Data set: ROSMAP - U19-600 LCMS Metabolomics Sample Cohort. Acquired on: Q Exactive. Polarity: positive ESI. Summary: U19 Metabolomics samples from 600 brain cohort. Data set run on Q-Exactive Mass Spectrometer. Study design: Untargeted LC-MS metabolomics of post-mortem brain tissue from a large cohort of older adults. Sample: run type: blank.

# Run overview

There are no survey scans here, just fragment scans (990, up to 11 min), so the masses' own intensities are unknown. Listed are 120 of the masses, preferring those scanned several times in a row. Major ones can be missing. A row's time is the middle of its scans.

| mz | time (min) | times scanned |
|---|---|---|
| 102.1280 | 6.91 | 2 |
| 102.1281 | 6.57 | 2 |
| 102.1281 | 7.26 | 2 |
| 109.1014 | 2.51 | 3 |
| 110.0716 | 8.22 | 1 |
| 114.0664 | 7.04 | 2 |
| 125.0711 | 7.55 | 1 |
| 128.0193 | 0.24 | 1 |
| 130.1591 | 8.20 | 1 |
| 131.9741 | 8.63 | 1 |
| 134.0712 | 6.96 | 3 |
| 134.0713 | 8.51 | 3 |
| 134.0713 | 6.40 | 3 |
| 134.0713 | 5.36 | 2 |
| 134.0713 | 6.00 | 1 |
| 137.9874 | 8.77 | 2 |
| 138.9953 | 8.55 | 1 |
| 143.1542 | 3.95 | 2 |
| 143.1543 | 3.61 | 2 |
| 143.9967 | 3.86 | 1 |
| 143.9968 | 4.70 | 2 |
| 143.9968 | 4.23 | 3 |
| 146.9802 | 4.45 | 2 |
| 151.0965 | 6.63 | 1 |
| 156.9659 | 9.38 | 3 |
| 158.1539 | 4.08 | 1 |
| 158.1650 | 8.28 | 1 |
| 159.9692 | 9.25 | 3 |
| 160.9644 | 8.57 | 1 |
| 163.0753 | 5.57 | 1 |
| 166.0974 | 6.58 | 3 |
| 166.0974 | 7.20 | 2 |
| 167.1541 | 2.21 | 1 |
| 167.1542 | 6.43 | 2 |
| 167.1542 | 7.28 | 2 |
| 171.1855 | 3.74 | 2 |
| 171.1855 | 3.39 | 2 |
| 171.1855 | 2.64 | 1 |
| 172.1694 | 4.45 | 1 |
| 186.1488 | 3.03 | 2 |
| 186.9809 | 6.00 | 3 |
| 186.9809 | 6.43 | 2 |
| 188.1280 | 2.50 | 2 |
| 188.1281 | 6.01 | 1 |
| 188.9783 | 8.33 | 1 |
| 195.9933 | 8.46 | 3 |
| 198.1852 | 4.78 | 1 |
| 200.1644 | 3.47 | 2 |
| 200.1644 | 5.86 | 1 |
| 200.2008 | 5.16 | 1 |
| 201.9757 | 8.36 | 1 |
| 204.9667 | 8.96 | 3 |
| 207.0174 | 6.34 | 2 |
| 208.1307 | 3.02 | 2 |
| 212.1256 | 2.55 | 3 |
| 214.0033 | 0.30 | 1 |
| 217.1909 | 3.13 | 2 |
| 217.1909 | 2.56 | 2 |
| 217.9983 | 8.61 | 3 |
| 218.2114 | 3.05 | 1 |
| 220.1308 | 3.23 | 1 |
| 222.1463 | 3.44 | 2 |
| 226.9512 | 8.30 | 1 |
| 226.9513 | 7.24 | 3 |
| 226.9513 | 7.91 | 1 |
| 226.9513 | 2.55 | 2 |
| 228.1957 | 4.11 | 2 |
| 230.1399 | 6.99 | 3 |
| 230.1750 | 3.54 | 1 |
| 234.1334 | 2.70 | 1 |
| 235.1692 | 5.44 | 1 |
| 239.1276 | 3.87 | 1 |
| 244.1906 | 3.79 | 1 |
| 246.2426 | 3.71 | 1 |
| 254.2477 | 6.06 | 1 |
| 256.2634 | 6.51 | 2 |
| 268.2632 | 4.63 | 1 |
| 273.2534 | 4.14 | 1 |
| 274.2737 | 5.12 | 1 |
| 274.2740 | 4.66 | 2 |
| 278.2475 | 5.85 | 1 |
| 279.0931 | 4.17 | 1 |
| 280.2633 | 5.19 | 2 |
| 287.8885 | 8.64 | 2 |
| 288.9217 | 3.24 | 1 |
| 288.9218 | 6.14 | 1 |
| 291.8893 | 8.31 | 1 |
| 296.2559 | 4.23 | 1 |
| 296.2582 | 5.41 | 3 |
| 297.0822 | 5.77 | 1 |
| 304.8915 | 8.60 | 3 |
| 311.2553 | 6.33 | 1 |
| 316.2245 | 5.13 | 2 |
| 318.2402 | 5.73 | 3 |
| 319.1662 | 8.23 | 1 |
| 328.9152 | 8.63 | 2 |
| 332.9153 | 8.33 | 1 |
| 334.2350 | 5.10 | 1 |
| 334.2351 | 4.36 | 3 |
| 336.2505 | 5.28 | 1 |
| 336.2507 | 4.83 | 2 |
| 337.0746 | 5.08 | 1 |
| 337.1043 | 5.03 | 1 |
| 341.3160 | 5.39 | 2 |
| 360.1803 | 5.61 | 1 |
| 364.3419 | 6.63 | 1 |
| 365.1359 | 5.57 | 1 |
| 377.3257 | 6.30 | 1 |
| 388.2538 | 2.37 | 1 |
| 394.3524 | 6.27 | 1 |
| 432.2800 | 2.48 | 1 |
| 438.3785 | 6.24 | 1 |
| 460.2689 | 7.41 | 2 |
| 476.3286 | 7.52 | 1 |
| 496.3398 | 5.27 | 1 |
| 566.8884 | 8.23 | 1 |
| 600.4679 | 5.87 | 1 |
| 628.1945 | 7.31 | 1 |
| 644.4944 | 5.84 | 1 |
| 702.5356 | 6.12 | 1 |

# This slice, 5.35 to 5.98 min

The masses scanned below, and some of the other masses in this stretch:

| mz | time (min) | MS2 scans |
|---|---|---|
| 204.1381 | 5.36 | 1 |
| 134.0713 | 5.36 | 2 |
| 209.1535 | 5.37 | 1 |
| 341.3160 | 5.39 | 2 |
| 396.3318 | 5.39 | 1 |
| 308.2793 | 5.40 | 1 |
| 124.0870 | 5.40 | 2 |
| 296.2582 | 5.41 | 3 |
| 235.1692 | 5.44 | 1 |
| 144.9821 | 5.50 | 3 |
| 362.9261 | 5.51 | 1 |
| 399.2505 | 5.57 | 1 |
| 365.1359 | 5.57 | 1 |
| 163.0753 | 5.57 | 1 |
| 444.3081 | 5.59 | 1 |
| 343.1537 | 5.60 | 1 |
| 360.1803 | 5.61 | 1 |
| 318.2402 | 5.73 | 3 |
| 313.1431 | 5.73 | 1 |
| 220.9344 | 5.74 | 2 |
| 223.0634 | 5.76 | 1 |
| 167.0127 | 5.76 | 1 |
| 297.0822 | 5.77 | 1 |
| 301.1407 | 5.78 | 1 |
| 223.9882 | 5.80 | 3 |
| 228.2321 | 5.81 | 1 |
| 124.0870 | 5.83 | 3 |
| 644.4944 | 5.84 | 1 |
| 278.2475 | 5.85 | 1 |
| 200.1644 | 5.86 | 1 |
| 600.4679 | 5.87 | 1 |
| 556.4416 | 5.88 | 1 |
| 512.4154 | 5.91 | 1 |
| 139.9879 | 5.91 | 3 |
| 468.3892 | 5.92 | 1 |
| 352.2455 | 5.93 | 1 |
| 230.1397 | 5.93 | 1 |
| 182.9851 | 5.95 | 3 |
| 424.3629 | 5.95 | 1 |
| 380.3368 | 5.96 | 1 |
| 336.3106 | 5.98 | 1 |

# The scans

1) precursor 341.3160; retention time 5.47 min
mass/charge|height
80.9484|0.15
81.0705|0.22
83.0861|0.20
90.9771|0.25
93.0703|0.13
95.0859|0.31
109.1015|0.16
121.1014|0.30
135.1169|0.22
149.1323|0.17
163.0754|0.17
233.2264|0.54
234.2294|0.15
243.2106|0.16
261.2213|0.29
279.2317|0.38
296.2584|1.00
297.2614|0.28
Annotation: Ion formula probably C20H41N2O2+. A better scan would help confirm this. Estimated probability 0.73.
Peak formulas, by exact mass:
  81.0705 = C6H9+
  83.0861 = C6H11+
  93.0703 = C7H9+
  95.0859 = C7H11+
  109.1015 = C8H13+
  121.1014 = C9H13+
  135.1169 = C10H15+
  149.1323 = C11H17+
  233.2264 = C17H29+
  296.2584 = C18H34NO2+ (loss of C2H7N)
Structure candidates for C20H40N2O2 [M+H]+, most likely first:
  CC(C)CCC(CC(=O)NCCCN(C)C)C1CCOC(C)(C)C1, p=20%
  not listed, p=80%

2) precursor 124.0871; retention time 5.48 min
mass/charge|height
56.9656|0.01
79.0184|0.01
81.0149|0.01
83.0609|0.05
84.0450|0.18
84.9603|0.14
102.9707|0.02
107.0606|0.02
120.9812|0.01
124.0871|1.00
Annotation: The ion is C6H10N3+. A better scan would help confirm this.

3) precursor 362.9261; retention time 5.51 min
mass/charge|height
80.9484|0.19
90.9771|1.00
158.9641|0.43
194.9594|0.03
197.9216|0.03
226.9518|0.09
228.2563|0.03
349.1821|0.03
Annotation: Likely salt cluster ion. Estimated probability 0.94.

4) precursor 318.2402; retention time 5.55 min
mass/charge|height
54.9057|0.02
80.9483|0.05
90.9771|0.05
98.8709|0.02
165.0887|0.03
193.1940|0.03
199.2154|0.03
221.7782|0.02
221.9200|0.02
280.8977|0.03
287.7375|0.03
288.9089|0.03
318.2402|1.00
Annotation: The ion is C18H33NNaO2+. Another ion of the same compound would help confirm this.

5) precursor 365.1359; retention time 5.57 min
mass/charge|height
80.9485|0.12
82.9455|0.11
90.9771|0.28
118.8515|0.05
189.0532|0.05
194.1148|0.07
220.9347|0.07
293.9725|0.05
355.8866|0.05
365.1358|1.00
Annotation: The ion is C20H22NaO5+. Another ion of the same compound would help confirm this.

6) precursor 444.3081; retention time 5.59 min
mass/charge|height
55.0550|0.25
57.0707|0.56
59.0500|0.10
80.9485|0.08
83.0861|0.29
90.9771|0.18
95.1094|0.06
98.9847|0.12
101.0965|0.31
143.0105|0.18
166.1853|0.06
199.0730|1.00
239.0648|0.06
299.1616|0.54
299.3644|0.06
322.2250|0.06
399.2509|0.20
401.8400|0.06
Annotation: C20H47NO7P+; most likely C20H43O7P as [M+NH4]+. No structure assigned. Estimated probability 0.86.
Peak formulas, by exact mass:
  55.0550 = C4H7+
  57.0707 = C4H9+
  59.0500 = C3H7O+
  83.0861 = C6H11+
  98.9847 = H4O4P+
  101.0965 = C6H13O+
  143.0105 = C2H8O5P+
  199.0730 = C6H16O5P+
  299.1616 = C12H28O6P+ (loss of C8H19NO)
  399.2509 = C18H40O7P+ (loss of C2H7N)

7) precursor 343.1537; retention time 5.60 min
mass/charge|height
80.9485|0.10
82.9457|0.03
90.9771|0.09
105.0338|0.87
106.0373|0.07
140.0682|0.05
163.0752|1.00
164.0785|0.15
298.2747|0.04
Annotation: C20H23O5+; most likely C20H22O5 as [M+H]+. No structure assigned. A better scan would help confirm this. Estimated probability 0.77.
Peak formulas, by exact mass:
  105.0338 = C7H5O+
  163.0752 = C10H11O2+ (loss of C10H12O3)
Structure candidates for C20H22O5 [M+H]+, most likely first:
  Di(propylene glycol) dibenzoate, CC(COCC(C)OC(=O)c1ccccc1)OC(=O)c1ccccc1, p=18%
  2-(2-benzoyloxypropoxy)propyl benzoate, CC(COC(=O)c1ccccc1)OCC(C)OC(=O)c1ccccc1, p=18%
  3-(3-benzoyloxypropoxy)propyl benzoate, O=C(OCCCOCCCOC(=O)c1ccccc1)c1ccccc1, p=11%
  not listed, p=53%

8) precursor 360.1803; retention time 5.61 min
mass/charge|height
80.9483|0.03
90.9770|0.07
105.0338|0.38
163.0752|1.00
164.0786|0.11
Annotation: Appears at about the same time as scan 7, and together they fit one molecule, C20H22O5, as [M+H]+ there and [M+NH4]+ here. [M+NH4]+ of C20H22O5; probably Di(propylene glycol) dibenzoate, CC(COCC(C)OC(=O)c1ccccc1)OC(=O)c1ccccc1 or a near isomer. Estimated probability 0.72. Class: Benzene and substituted derivatives. A better scan would help confirm this.
Peak formulas, by exact mass:
  105.0338 = C7H5O+
  163.0752 = C10H11O2+ (loss of C10H15NO3)
Structure candidates for C20H22O5 [M+NH4]+, most likely first:
  Di(propylene glycol) dibenzoate, CC(COCC(C)OC(=O)c1ccccc1)OC(=O)c1ccccc1, p=25%
  2-(2-benzoyloxypropoxy)propyl benzoate, CC(COC(=O)c1ccccc1)OCC(C)OC(=O)c1ccccc1, p=11%
  2-(1-benzoyloxypropan-2-yloxy)propyl benzoate, CC(COC(=O)c1ccccc1)OC(C)COC(=O)c1ccccc1, p=4%
  3-(3-benzoyloxypropoxy)propyl benzoate, O=C(OCCCOCCCOC(=O)c1ccccc1)c1ccccc1, p=4%
  not listed, p=56%

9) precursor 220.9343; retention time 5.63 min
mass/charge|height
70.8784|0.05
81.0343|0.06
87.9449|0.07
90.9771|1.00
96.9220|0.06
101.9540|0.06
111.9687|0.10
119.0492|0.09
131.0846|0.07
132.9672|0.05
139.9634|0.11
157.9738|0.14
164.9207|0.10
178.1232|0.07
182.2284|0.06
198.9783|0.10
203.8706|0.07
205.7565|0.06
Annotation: Likely inorganic or metal-containing ion. Estimated probability 0.80.

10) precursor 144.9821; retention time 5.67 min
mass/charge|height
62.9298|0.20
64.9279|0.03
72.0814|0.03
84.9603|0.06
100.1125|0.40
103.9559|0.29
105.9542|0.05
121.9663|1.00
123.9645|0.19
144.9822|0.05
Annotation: Likely inorganic or metal-containing ion. Estimated probability 0.80.

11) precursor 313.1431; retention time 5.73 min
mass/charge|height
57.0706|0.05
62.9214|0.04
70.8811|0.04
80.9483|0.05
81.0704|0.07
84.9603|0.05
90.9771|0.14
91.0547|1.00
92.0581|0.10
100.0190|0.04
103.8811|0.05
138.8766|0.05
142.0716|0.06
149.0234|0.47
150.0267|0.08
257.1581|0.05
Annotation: [M+H]+ of C19H20O4; a weak lead is Benzyl butyl phthalate, CCCCOC(=O)c1ccccc1C(=O)OCc1ccccc1 or something close to it. A better scan would help confirm this. Estimated probability 0.67.
Peak formulas, by exact mass:
  57.0706 = C4H9+
  81.0704 = C6H9+
  91.0547 = C7H7+
  149.0234 = C8H5O3+ (loss of C11H16O)
Structure candidates for C19H20O4 [M+H]+, most likely first:
  Benzyl butyl phthalate, CCCCOC(=O)c1ccccc1C(=O)OCc1ccccc1, p=32%
  not listed, p=68%

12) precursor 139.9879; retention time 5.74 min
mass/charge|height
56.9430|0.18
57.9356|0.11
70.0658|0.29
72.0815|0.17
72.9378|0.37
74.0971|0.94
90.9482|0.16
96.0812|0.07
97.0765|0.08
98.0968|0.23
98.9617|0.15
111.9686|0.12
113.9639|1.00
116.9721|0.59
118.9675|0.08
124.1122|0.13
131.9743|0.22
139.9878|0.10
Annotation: Likely inorganic or metal-containing ion. A better scan would help confirm this. Estimated probability 0.78.

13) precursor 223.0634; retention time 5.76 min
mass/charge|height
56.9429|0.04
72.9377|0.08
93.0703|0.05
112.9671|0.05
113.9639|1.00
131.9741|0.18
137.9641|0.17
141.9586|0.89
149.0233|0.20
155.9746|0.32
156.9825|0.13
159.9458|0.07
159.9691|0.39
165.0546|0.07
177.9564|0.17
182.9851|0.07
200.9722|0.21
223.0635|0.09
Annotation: Likely inorganic or metal-containing ion. Estimated probability 0.80.

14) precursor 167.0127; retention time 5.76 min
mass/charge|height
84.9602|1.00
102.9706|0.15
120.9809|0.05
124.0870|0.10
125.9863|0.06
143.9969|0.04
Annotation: Reads as calcium adduct ion (CaC5H7N2O2+). Estimated probability 0.89.

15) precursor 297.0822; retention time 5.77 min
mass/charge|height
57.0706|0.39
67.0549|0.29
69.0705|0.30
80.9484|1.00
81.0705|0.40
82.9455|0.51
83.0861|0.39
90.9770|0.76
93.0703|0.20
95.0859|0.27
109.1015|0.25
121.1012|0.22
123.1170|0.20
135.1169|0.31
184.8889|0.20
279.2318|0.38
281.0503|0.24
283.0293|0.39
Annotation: Likely metal adduct ion. A better scan would help confirm this. Estimated probability 0.78.

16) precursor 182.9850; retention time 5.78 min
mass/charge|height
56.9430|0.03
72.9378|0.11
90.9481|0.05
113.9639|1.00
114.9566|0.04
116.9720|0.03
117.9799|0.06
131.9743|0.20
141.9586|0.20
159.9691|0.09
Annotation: Likely inorganic or metal-containing ion. Estimated probability 0.80.

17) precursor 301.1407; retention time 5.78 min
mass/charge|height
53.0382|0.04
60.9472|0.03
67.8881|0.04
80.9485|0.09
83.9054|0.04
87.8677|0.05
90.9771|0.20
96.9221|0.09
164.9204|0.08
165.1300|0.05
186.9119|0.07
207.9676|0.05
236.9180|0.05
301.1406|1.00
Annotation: Ion formula probably C16H22NaO4+. A better scan would help confirm this.

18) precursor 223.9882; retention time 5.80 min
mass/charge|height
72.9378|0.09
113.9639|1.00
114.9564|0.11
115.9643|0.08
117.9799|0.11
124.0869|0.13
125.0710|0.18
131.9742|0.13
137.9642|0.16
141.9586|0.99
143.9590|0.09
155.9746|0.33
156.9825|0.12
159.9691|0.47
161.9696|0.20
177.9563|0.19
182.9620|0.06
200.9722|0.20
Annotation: Likely inorganic or metal-containing ion. Estimated probability 0.80.

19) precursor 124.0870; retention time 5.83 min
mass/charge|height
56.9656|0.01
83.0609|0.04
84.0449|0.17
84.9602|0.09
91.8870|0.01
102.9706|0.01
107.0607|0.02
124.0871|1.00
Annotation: Ion formula probably C6H10N3+.

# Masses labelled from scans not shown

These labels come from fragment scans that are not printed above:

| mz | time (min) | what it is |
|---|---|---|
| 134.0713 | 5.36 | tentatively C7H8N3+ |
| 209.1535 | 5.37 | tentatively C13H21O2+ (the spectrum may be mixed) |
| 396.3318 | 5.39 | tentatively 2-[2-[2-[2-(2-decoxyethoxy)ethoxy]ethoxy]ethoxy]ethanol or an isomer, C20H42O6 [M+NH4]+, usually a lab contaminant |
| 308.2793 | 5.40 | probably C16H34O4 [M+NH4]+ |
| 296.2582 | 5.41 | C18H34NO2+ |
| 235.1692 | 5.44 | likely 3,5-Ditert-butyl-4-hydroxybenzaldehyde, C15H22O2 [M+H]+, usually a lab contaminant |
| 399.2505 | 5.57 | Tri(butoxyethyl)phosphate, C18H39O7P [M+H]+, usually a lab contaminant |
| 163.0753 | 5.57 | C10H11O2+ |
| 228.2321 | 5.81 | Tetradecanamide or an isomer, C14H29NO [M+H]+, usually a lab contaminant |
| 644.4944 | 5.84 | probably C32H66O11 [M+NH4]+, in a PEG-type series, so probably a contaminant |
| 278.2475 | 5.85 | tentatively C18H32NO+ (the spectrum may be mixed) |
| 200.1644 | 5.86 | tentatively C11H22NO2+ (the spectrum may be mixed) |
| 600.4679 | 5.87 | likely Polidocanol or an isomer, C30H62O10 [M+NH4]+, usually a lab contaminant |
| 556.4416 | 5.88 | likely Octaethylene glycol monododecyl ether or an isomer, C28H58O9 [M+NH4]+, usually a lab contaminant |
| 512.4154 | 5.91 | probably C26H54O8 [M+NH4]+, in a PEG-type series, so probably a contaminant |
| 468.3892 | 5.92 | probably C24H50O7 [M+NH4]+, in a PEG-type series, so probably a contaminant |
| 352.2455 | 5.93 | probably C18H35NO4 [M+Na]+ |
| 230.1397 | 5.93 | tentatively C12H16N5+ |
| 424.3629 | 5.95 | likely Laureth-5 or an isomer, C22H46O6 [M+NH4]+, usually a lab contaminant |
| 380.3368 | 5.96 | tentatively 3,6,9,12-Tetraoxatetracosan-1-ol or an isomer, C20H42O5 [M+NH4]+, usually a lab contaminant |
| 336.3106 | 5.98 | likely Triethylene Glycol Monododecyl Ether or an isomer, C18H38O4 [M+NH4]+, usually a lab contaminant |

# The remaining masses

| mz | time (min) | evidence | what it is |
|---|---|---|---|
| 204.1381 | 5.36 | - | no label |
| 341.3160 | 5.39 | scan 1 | tentatively C20H41N2O2+ |
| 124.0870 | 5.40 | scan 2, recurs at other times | probably C6H10N3+ (perhaps background, or a peak's tail) |
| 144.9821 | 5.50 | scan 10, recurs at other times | probably an inorganic or metal-containing ion (perhaps background, or a peak's tail) |
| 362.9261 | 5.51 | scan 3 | probably a salt cluster ion |
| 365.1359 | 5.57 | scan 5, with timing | probably [M+Na]+ of the molecule that gives 360.1803 (likely Di(propylene glycol) dibenzoate or an isomer), usually a lab contaminant |
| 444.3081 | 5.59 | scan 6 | probably C20H43O7P [M+NH4]+ |
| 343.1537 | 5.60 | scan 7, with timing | probably [M+H]+ of the molecule that gives 360.1803 (likely Di(propylene glycol) dibenzoate or an isomer), usually a lab contaminant |
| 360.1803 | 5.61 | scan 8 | likely Di(propylene glycol) dibenzoate or an isomer, C20H22O5 [M+NH4]+, usually a lab contaminant |
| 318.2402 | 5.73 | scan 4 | probably C18H33NNaO2+ |
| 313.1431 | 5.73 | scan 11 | tentatively Benzyl butyl phthalate or an isomer, C19H20O4 [M+H]+, usually a lab contaminant |
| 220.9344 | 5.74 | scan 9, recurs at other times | probably an inorganic or metal-containing ion (perhaps background, or a peak's tail) |
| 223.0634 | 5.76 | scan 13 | probably an inorganic or metal-containing ion |
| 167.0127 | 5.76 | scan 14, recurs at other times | probably a calcium adduct ion (perhaps background, or a peak's tail) |
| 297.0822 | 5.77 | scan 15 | probably a metal adduct ion |
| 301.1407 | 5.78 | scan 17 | tentatively C16H22NaO4+ |
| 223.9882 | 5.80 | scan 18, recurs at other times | probably an inorganic or metal-containing ion (perhaps background, or a peak's tail) |
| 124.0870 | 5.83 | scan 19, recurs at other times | tentatively C6H10N3+ (perhaps background, or a peak's tail) |
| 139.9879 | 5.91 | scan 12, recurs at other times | probably an inorganic or metal-containing ion (perhaps background, or a peak's tail) |
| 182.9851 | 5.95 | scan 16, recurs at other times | probably an inorganic or metal-containing ion (perhaps background, or a peak's tail) |

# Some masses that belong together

- At 5.61 min, 3 masses probably come from one molecule, likely Di(propylene glycol) dibenzoate or an isomer (C20H22O5), usually a lab contaminant: 360.1803 [M+NH4]+, 343.1537 [M+H]+ and 365.1359 [M+Na]+.